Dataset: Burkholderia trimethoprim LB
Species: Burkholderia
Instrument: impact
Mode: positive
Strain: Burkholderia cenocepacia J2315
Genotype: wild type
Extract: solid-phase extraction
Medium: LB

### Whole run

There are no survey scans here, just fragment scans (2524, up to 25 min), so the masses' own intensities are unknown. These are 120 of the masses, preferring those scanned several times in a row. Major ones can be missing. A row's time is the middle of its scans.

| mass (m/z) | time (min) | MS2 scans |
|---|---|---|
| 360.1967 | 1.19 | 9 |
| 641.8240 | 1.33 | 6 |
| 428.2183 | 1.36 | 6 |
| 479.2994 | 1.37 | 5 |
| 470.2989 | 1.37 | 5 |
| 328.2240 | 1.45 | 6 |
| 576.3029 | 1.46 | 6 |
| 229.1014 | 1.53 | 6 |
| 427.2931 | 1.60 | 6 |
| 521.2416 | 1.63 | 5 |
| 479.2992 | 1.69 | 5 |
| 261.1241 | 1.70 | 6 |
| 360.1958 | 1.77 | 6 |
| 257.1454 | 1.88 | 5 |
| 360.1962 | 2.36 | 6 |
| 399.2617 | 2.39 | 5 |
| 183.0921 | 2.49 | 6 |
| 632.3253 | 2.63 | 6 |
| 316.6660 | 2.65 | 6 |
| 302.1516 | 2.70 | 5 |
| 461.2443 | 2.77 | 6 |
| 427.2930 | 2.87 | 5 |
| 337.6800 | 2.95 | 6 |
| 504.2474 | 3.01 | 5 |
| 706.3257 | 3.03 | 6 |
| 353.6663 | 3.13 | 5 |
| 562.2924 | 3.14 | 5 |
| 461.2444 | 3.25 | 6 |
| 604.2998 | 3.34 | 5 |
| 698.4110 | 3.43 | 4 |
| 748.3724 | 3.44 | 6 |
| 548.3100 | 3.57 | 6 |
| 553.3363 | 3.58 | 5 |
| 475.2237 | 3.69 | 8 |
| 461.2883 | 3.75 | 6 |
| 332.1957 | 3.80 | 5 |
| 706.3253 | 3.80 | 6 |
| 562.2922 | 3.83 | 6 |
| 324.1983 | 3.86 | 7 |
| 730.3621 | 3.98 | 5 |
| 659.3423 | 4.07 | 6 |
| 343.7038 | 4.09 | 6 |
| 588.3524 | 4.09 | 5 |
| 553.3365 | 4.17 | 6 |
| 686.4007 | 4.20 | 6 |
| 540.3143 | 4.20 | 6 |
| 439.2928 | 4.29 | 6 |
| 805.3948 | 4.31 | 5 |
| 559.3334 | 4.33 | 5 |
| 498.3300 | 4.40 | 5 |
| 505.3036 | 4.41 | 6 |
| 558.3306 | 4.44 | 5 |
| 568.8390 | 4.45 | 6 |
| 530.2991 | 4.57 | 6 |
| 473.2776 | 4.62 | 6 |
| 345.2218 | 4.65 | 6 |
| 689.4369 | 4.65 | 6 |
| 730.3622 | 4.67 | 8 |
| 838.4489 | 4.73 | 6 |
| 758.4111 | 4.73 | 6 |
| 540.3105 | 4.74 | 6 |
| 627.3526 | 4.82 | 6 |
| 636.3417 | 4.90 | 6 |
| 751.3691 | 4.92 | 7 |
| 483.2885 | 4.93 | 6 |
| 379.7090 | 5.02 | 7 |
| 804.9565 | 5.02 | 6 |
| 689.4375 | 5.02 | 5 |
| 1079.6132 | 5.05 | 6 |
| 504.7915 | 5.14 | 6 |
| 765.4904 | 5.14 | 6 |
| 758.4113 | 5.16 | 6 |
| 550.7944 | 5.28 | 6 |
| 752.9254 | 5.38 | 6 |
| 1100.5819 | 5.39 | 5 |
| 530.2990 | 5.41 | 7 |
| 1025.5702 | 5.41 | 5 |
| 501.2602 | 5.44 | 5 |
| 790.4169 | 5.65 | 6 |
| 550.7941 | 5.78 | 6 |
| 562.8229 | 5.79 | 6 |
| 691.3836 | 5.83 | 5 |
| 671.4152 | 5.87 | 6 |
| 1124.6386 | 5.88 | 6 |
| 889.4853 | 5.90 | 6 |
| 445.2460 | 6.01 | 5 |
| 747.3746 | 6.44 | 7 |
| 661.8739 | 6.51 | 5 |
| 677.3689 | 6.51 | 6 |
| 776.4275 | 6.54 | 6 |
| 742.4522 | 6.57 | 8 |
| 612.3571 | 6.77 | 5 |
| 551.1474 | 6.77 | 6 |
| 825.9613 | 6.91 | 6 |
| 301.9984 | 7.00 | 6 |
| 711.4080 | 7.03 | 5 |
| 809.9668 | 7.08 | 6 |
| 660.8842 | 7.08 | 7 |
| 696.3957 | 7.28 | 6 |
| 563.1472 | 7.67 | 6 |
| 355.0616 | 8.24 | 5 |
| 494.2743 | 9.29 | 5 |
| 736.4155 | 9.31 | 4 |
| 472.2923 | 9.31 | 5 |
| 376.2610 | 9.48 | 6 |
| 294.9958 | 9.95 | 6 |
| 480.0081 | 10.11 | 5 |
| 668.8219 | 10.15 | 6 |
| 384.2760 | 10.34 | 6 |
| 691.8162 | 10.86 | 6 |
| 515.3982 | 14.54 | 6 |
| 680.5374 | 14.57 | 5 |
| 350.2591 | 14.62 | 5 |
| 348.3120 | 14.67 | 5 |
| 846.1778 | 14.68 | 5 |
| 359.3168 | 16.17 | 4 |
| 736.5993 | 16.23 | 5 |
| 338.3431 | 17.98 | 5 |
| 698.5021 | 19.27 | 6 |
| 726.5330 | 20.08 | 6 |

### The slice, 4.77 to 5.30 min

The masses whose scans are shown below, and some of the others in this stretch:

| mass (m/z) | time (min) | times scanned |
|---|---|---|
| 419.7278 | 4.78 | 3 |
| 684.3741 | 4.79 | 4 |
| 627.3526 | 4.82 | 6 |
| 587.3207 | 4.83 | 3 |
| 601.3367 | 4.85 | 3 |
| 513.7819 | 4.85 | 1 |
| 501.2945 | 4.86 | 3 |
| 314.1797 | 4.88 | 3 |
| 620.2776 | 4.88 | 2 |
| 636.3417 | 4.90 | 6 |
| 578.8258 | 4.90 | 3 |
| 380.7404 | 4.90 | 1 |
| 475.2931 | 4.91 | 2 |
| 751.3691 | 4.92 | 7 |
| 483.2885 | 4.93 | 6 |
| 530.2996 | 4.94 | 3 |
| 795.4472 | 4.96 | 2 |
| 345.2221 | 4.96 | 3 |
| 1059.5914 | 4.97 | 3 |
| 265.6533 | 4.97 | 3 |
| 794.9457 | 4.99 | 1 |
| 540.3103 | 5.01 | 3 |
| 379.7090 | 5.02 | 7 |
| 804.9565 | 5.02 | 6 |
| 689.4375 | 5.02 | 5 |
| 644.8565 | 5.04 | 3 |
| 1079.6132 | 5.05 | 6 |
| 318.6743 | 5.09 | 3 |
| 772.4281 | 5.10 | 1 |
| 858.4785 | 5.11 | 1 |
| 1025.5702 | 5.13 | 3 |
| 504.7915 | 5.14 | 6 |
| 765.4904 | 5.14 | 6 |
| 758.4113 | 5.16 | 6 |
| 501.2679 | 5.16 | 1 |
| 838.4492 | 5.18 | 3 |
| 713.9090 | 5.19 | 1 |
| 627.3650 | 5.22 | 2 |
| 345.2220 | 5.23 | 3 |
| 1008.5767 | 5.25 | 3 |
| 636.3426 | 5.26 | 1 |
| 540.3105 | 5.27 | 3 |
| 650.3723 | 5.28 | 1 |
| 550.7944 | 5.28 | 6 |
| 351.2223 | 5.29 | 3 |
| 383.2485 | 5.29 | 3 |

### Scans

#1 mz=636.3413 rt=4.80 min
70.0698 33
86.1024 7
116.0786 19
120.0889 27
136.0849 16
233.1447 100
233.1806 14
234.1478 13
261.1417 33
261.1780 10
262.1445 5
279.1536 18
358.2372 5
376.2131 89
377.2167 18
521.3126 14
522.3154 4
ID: The ion is C34H46N5O7+. A better scan would help confirm this.

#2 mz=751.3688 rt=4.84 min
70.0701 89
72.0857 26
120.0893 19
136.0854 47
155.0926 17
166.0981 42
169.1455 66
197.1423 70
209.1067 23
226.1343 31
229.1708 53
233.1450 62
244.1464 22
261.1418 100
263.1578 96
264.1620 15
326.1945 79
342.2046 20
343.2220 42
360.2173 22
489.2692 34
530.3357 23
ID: The ion is C38H51N6O10+. A better scan would help confirm this.
Peak assignments:
  m/z 155.0926 C6H11N4O+
  m/z 166.0981 C8H12N3O+
  m/z 169.1455 C8H17N4+
  m/z 226.1343 C14H16N3+
  m/z 229.1708 C15H21N2+
  m/z 244.1464 C16H20O2+•
  m/z 342.2046 C18H30O6+•
  m/z 343.2220 C15H29N5O4+•
  m/z 360.2173 C21H30NO4+
  m/z 489.2692 C20H37N6O8+
  m/z 530.3357 C28H44N5O5+

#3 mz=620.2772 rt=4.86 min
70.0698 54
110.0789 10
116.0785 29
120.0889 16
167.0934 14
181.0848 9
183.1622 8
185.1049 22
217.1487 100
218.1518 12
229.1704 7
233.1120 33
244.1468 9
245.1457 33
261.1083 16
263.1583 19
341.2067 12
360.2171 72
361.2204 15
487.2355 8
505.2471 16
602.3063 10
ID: Likely formula C29H41N5O8S ([M+H]+, ion C29H42N5O8S+). A better scan would help confirm this.
Peak assignments:
  m/z 167.0934 C7H11N4O+
  m/z 217.1487 C9H21N4S+
  m/z 229.1704 C15H21N2+
  m/z 233.1120 C13H17N2S+
  m/z 261.1083 C10H17N2O6+
  m/z 263.1583 C15H23N2S+
  m/z 341.2067 C15H27N5O4+•
  m/z 360.2171 C21H30NO4+
  m/z 505.2471 C28H33N4O5+
Candidates for C29H41N5O8S [M+H]+, with the chance of each:
  0.18 CSCCC(NC(=O)C(N)CCC(=O)O)C(=O)N1CCCC1C(=O)NC(Cc1ccccc1)C(=O)N1CCCC1C(=O)O (in silico)
  0.82 other

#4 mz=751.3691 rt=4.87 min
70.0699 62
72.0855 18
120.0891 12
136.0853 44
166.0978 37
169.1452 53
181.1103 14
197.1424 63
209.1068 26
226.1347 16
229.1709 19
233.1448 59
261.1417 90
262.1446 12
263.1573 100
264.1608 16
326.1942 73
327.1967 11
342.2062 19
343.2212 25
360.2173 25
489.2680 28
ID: Ion formula probably C38H51N6O10+. A better scan would help confirm this.

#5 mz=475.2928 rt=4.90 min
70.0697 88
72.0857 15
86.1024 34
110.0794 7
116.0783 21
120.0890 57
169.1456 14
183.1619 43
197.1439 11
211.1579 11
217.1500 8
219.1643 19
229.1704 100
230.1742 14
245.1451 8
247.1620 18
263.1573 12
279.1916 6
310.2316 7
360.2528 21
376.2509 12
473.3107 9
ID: Likely formula C25H38N4O5 ([M+H]+, ion C25H39N4O5+). A better scan would help confirm this.
Peak assignments:
  m/z 169.1456 C8H17N4+
  m/z 183.1619 C9H19N4+
  m/z 229.1704 C15H21N2+
  m/z 279.1916 C12H27N2O5+
  m/z 360.2528 C20H32N4O2+•
Candidates for C25H38N4O5 [M+H]+, with the chance of each:
  0.12 CCC(C)C(NC(=O)C1CCCN1C(=O)C(Cc1ccccc1)NC(=O)C(N)C(C)C)C(=O)O (in silico)
  0.05 CC(C)CC(NC(=O)C1CCCN1C(=O)C(Cc1ccccc1)NC(=O)C(N)C(C)C)C(=O)O (in silico)
  0.83 other

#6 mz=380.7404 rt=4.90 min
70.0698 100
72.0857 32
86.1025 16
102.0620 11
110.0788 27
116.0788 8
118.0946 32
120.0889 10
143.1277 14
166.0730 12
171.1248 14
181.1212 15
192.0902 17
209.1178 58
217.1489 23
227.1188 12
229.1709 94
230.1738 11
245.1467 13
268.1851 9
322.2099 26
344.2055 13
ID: Small ions: 171.1248 C7H15N4O+, 166.0730 C6H8N5O+.

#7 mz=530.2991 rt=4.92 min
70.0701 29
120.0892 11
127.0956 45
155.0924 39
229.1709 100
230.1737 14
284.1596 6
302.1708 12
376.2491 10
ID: Tentatively CCC(C)C(NC(=O)C1CCCN1C(=O)C(Cc1ccccc1)NC(=O)C1CCCN1C(=O)CN)C(=O)O or a related isomer (C27H39N5O6, [M+H]+). A better scan would help confirm this.
Peak assignments:
  m/z 155.0924 C6H11N4O+
  m/z 229.1709 C15H21N2+
  m/z 376.2491 C22H34NO4+
Candidates for C27H39N5O6 [M+H]+, with the chance of each:
  0.19 CCC(C)C(NC(=O)C1CCCN1C(=O)C(Cc1ccccc1)NC(=O)C1CCCN1C(=O)CN)C(=O)O
  0.08 CC(C)CC(NC(=O)C1CCCN1C(=O)C(Cc1ccccc1)NC(=O)C1CCCN1C(=O)CN)C(=O)O
  0.73 other

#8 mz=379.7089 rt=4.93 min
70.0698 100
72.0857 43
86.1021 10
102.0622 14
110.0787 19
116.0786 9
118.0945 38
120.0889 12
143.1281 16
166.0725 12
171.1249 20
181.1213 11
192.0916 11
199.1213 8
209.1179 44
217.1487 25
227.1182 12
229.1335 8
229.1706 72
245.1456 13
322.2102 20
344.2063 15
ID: Small ions: 171.1249 C7H15N4O+, 166.0725 C6H8N5O+.

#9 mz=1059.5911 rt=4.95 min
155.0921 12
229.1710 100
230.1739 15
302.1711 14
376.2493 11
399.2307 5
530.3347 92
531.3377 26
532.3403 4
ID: Comes out with scan 7, and together they fit one molecule, C27H39N5O6, as [M+H]+ there and [2M+H]+ here. The ion is then C54H79N10O12+.
Peak assignments:
  m/z 229.1710 C15H21N2+
  m/z 302.1711 C13H24N3O5+
  m/z 376.2493 C22H34NO4+
  m/z 399.2307 C24H27N6+

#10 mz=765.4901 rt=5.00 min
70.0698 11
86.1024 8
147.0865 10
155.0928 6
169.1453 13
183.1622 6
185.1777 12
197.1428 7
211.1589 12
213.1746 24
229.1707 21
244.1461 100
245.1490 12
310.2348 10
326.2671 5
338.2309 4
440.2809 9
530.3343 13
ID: Likely formula C37H64N8O9 ([M+H]+, ion C37H65N8O9+). A better scan would help confirm this.
Peak assignments:
  m/z 155.0928 C6H11N4O+
  m/z 169.1453 C8H17N4+
  m/z 229.1707 C15H21N2+
  m/z 310.2348 C13H32N3O5+
  m/z 326.2671 C15H32N7O+
  m/z 338.2309 C15H28N7O2+
  m/z 440.2809 C27H38NO4+

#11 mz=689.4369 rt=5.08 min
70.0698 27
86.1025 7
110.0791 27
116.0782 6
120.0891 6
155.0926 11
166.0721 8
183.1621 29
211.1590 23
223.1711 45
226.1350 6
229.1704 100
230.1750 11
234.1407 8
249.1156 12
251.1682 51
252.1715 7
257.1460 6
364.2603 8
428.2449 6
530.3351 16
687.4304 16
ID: Tentatively CC(C)CC(NC(=O)C1CCCN1C(=O)C(CC(C)C)NC(=O)C1CCCN1C(=O)C(CC(C)C)NC(=O)C(N)Cc1cnc[nH]1)C(=O)O or a related isomer (C34H56N8O7, [M+H]+). A better scan would help confirm this.
Peak assignments:
  m/z 155.0926 C6H11N4O+
  m/z 226.1350 C14H16N3+
  m/z 229.1704 C15H21N2+
  m/z 249.1156 C17H15NO+•
  m/z 251.1682 C18H21N+•
  m/z 257.1460 C7H21N4O6+
  m/z 364.2603 C20H34N3O3+
  m/z 428.2449 C25H34NO5+
  m/z 530.3351 C28H44N5O5+
Candidates for C34H56N8O7 [M+H]+, with the chance of each:
  0.25 CC(C)CC(NC(=O)C1CCCN1C(=O)C(CC(C)C)NC(=O)C1CCCN1C(=O)C(CC(C)C)NC(=O)C(N)Cc1cnc[nH]1)C(=O)O
  0.03 CC(C)CC(N)C(=O)NC(Cc1cnc[nH]1)C(=O)NC(CC(C)C)C(=O)N1CCCC1C(=O)NC(CC(C)C)C(=O)N1CCCC1C(=O)O
  0.72 other

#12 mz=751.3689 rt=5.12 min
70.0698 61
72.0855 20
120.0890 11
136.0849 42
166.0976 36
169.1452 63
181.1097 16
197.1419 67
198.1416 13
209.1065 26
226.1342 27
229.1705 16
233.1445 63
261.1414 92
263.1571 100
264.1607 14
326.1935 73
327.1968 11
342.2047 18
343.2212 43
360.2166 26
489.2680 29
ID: The ion is C38H51N6O10+. A better scan would help confirm this.
Peak assignments:
  m/z 166.0976 C8H12N3O+
  m/z 169.1452 C8H17N4+
  m/z 181.1097 C8H13N4O+
  m/z 198.1416 C15H18+•
  m/z 226.1342 C14H16N3+
  m/z 229.1705 C15H21N2+
  m/z 326.1935 C12H28N3O7+
  m/z 342.2047 C18H30O6+•
  m/z 360.2166 C19H28N4O3+•
  m/z 489.2680 C20H37N6O8+

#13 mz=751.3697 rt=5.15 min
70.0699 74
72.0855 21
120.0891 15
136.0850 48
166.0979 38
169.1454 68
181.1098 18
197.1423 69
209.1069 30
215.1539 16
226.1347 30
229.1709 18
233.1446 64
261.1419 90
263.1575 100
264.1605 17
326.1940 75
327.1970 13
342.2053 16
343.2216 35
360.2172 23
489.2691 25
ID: The ion is C38H51N6O10+. A better scan would help confirm this.
Peak assignments:
  m/z 166.0979 C8H12N3O+
  m/z 169.1454 C8H17N4+
  m/z 181.1098 C8H13N4O+
  m/z 226.1347 C14H16N3+
  m/z 229.1709 C15H21N2+
  m/z 326.1940 C12H28N3O7+
  m/z 343.2216 C15H29N5O4+•
  m/z 360.2172 C21H30NO4+
  m/z 489.2691 C20H37N6O8+

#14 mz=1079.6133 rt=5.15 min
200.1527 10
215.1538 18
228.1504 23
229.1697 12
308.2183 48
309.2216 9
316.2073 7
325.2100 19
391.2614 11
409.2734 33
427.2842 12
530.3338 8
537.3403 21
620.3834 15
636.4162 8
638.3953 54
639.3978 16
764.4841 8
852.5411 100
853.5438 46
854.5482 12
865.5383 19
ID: Likely formula C49H82N12O15 ([M+H]+, ion C49H83N12O15+). A better scan would help confirm this.
Peak assignments:
  m/z 228.1504 C14H18N3+
  m/z 229.1697 C15H21N2+
  m/z 308.2183 C13H30N3O5+
  m/z 316.2073 C23H26N+
Candidates for C49H82N12O15 [M+H]+, with the chance of each:
  0.18 CCC(C)C(NC(=O)C(N)CC(N)=O)C(=O)N1CCCC1C(=O)N1CCCC1C(=O)NC(CC(C)C)C(=O)NC(C(=O)NC(CCC(N)=O)C(=O)NC(C(=O)N1CCCC1C(=O)NC(C(=O)O)C(C)C)C(C)O)C(C)O
  0.82 other

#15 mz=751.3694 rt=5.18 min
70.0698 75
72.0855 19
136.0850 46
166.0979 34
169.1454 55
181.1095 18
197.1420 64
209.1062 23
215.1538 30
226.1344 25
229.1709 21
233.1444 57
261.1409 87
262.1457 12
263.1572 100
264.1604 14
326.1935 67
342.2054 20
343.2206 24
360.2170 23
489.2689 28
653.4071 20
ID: The ion is C38H51N6O10+. A better scan would help confirm this.
Peak assignments:
  m/z 166.0979 C8H12N3O+
  m/z 169.1454 C8H17N4+
  m/z 181.1095 C8H13N4O+
  m/z 209.1062 C11H15NO3+•
  m/z 226.1344 C14H16N3+
  m/z 229.1709 C15H21N2+
  m/z 326.1935 C12H28N3O7+
  m/z 343.2206 C12H31N4O7+
  m/z 489.2689 C20H37N6O8+

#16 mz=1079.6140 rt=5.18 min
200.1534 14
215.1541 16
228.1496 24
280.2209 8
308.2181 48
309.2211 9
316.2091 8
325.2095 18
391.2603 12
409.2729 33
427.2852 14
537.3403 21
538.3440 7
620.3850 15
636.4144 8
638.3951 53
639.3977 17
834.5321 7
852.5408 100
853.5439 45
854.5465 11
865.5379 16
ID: Likely formula C49H82N12O15 ([M+H]+, ion C49H83N12O15+). A better scan would help confirm this.
Peak assignments:
  m/z 215.1541 C14H19N2+
  m/z 228.1496 C14H18N3+
  m/z 308.2181 C13H30N3O5+
  m/z 391.2603 C22H35N2O4+
  m/z 409.2729 C23H33N6O+
  m/z 427.2852 C27H39O4+
Candidates for C49H82N12O15 [M+H]+, with the chance of each:
  0.18 CCC(C)C(NC(=O)C(N)CC(N)=O)C(=O)N1CCCC1C(=O)N1CCCC1C(=O)NC(CC(C)C)C(=O)NC(C(=O)NC(CCC(N)=O)C(=O)NC(C(=O)N1CCCC1C(=O)NC(C(=O)O)C(C)C)C(C)O)C(C)O
  0.82 other

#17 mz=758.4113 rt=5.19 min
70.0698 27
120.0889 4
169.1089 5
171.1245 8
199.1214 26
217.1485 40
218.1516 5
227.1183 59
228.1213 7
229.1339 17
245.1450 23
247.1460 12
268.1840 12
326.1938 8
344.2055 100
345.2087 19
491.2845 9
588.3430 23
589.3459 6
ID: Likely formula C37H55N7O10 ([M+H]+, ion C37H56N7O10+). A better scan would help confirm this.
Peak assignments:
  m/z 169.1089 C7H13N4O+
  m/z 171.1245 C7H15N4O+
  m/z 227.1183 C14H15N2O+
  m/z 229.1339 C14H17N2O+
  m/z 344.2055 C13H26N7O4+
  m/z 491.2845 C20H39N6O8+

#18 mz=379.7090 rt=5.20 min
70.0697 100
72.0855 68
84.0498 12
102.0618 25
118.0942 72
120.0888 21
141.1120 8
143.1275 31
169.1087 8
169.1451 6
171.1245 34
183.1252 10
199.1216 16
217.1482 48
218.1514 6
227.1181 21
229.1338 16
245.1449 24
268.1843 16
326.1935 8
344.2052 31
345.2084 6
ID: Small ions: 171.1245 C7H15N4O+, 169.1451 C8H17N4+, 169.1087 C7H13N4O+.

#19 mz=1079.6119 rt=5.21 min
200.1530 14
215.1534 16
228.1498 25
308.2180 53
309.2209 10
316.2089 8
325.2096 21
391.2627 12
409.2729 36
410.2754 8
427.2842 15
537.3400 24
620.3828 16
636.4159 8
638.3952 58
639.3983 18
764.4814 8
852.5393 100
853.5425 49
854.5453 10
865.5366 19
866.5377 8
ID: Likely formula C49H82N12O15 ([M+H]+, ion C49H83N12O15+). Likely class: Polypeptides. A better scan would help confirm this.
Peak assignments:
  m/z 228.1498 C14H18N3+
  m/z 308.2180 C13H30N3O5+
  m/z 409.2729 C23H33N6O+
Candidates for C49H82N12O15 [M+H]+, with the chance of each:
  0.18 CCC(C)C(NC(=O)C(N)CC(N)=O)C(=O)N1CCCC1C(=O)N1CCCC1C(=O)NC(CC(C)C)C(=O)NC(C(=O)NC(CCC(N)=O)C(=O)NC(C(=O)N1CCCC1C(=O)NC(C(=O)O)C(C)C)C(C)O)C(C)O
  0.82 other

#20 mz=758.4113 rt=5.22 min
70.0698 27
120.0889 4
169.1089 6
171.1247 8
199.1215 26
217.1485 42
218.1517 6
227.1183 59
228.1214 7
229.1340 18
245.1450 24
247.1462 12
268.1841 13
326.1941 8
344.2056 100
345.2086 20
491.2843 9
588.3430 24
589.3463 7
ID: Likely formula C37H55N7O10 ([M+H]+, ion C37H56N7O10+). A better scan would help confirm this.
Peak assignments:
  m/z 169.1089 C7H13N4O+
  m/z 171.1247 C7H15N4O+
  m/z 227.1183 C14H15N2O+
  m/z 229.1340 C14H17N2O+
  m/z 344.2056 C13H26N7O4+
  m/z 491.2843 C20H39N6O8+
Candidates for C37H55N7O10 [M+H]+, with the chance of each:
  0.16 CC(NC(=O)C(N)C(C)C)C(=O)N1CCCC1C(=O)NC(Cc1ccccc1)C(=O)N1CCCC1C(=O)NC(CCC(=O)O)C(=O)NC(C(=O)O)C(C)C (in silico)
  0.84 other

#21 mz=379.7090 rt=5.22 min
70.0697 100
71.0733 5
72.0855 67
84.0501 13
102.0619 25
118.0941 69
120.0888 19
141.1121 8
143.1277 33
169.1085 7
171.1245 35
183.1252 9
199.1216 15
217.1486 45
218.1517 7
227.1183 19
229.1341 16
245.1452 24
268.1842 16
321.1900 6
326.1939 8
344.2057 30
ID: Small ions: 171.1245 C7H15N4O+, 169.1085 C7H13N4O+.

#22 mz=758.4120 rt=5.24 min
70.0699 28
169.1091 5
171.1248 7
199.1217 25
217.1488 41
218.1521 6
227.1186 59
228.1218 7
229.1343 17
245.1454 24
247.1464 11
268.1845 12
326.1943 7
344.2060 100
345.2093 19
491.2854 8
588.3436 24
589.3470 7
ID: Likely formula C37H55N7O10 ([M+H]+, ion C37H56N7O10+). A better scan would help confirm this.
Peak assignments:
  m/z 169.1091 C7H13N4O+
  m/z 171.1248 C7H15N4O+
  m/z 227.1186 C14H15N2O+
  m/z 229.1343 C14H17N2O+
  m/z 326.1943 C13H24N7O3+
  m/z 344.2060 C13H26N7O4+
Candidates for C37H55N7O10 [M+H]+, with the chance of each:
  0.16 CC(NC(=O)C(N)C(C)C)C(=O)N1CCCC1C(=O)NC(Cc1ccccc1)C(=O)N1CCCC1C(=O)NC(CCC(=O)O)C(=O)NC(C(=O)O)C(C)C (in silico)
  0.84 other

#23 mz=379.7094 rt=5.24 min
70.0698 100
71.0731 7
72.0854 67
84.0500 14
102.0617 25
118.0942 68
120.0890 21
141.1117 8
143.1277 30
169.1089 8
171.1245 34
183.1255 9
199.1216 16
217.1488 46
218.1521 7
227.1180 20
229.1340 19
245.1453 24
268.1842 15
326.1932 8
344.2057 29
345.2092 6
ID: Small ions: 171.1245 C7H15N4O+, 169.1089 C7H13N4O+.

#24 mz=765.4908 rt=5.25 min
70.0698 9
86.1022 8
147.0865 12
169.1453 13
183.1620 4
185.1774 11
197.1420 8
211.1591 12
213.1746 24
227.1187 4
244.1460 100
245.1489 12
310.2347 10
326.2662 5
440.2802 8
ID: Likely formula C37H64N8O9 ([M+H]+, ion C37H65N8O9+). A better scan would help confirm this.
Peak assignments:
  m/z 169.1453 C8H17N4+
  m/z 185.1774 C9H21N4+
  m/z 227.1187 C14H15N2O+
  m/z 244.1460 C14H18N3O+
  m/z 310.2347 C13H32N3O5+
  m/z 326.2662 C15H32N7O+
  m/z 440.2802 C27H38NO4+

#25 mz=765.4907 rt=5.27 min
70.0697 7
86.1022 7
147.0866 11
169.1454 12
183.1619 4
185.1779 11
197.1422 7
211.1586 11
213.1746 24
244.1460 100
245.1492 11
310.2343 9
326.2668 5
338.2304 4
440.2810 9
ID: Likely formula C37H64N8O9 ([M+H]+, ion C37H65N8O9+). A better scan would help confirm this.
Peak assignments:
  m/z 169.1454 C8H17N4+
  m/z 244.1460 C14H18N3O+
  m/z 310.2343 C13H32N3O5+
  m/z 326.2668 C15H32N7O+
  m/z 440.2810 C27H38NO4+

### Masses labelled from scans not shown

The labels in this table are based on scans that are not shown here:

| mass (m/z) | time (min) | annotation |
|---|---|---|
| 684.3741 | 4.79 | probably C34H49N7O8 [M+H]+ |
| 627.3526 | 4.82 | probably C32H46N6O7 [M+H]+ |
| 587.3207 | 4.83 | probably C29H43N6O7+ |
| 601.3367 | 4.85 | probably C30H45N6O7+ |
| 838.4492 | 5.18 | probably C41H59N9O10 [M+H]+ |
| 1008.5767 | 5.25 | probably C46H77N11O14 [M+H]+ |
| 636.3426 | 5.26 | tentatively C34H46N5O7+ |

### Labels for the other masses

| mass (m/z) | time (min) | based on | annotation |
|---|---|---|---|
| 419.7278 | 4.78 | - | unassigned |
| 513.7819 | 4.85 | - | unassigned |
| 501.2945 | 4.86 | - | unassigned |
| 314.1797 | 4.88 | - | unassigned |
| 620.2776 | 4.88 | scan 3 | probably C29H41N5O8S [M+H]+ |
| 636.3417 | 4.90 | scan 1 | probably C34H46N5O7+ |
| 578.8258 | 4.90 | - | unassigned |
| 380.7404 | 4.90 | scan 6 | unassigned |
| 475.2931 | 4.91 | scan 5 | probably C25H38N4O5 [M+H]+ |
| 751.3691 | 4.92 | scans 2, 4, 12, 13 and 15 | probably C38H51N6O10+ |
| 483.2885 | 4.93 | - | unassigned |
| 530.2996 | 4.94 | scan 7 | tentatively CCC(C)C(NC(=O)C1CCCN1C(=O)C(Cc1ccccc1)NC(=O)C1CCCN1C(=O)CN)C(=O)O or an isomer, C27H39N5O6 [M+H]+ |
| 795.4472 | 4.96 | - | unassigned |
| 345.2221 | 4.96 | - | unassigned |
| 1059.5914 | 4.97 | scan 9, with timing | probably [2M+H]+ of the molecule that gives 530.2996 (C27H39N5O6) |
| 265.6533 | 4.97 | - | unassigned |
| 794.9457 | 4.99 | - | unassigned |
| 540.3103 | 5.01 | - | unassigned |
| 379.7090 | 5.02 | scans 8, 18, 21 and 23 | unassigned |
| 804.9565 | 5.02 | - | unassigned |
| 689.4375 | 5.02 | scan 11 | tentatively CC(C)CC(NC(=O)C1CCCN1C(=O)C(CC(C)C)NC(=O)C1CCCN1C(=O)C(CC(C)C)NC(=O)C(N)Cc1cnc[nH]1)C(=O)O or an isomer, C34H56N8O7 [M+H]+ |
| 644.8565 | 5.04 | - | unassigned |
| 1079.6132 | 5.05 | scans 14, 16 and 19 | probably C49H82N12O15 [M+H]+ |
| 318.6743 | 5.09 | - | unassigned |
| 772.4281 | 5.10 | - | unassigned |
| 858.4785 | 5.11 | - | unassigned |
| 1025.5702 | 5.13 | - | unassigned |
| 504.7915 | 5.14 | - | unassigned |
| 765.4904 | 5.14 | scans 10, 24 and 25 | probably C37H64N8O9 [M+H]+ |
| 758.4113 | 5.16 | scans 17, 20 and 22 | probably C37H55N7O10 [M+H]+ |
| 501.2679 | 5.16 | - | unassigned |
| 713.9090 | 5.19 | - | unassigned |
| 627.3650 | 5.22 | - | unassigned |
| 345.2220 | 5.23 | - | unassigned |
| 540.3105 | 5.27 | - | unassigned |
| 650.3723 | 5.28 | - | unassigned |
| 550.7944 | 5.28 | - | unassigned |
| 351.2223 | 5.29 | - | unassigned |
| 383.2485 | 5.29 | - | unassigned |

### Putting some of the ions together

- At 4.94 min, 2 masses probably come from one molecule, tentatively CCC(C)C(NC(=O)C1CCCN1C(=O)C(Cc1ccccc1)NC(=O)C1CCCN1C(=O)CN)C(=O)O or an isomer (C27H39N5O6): 530.2996 [M+H]+ and 1059.5914 [2M+H]+.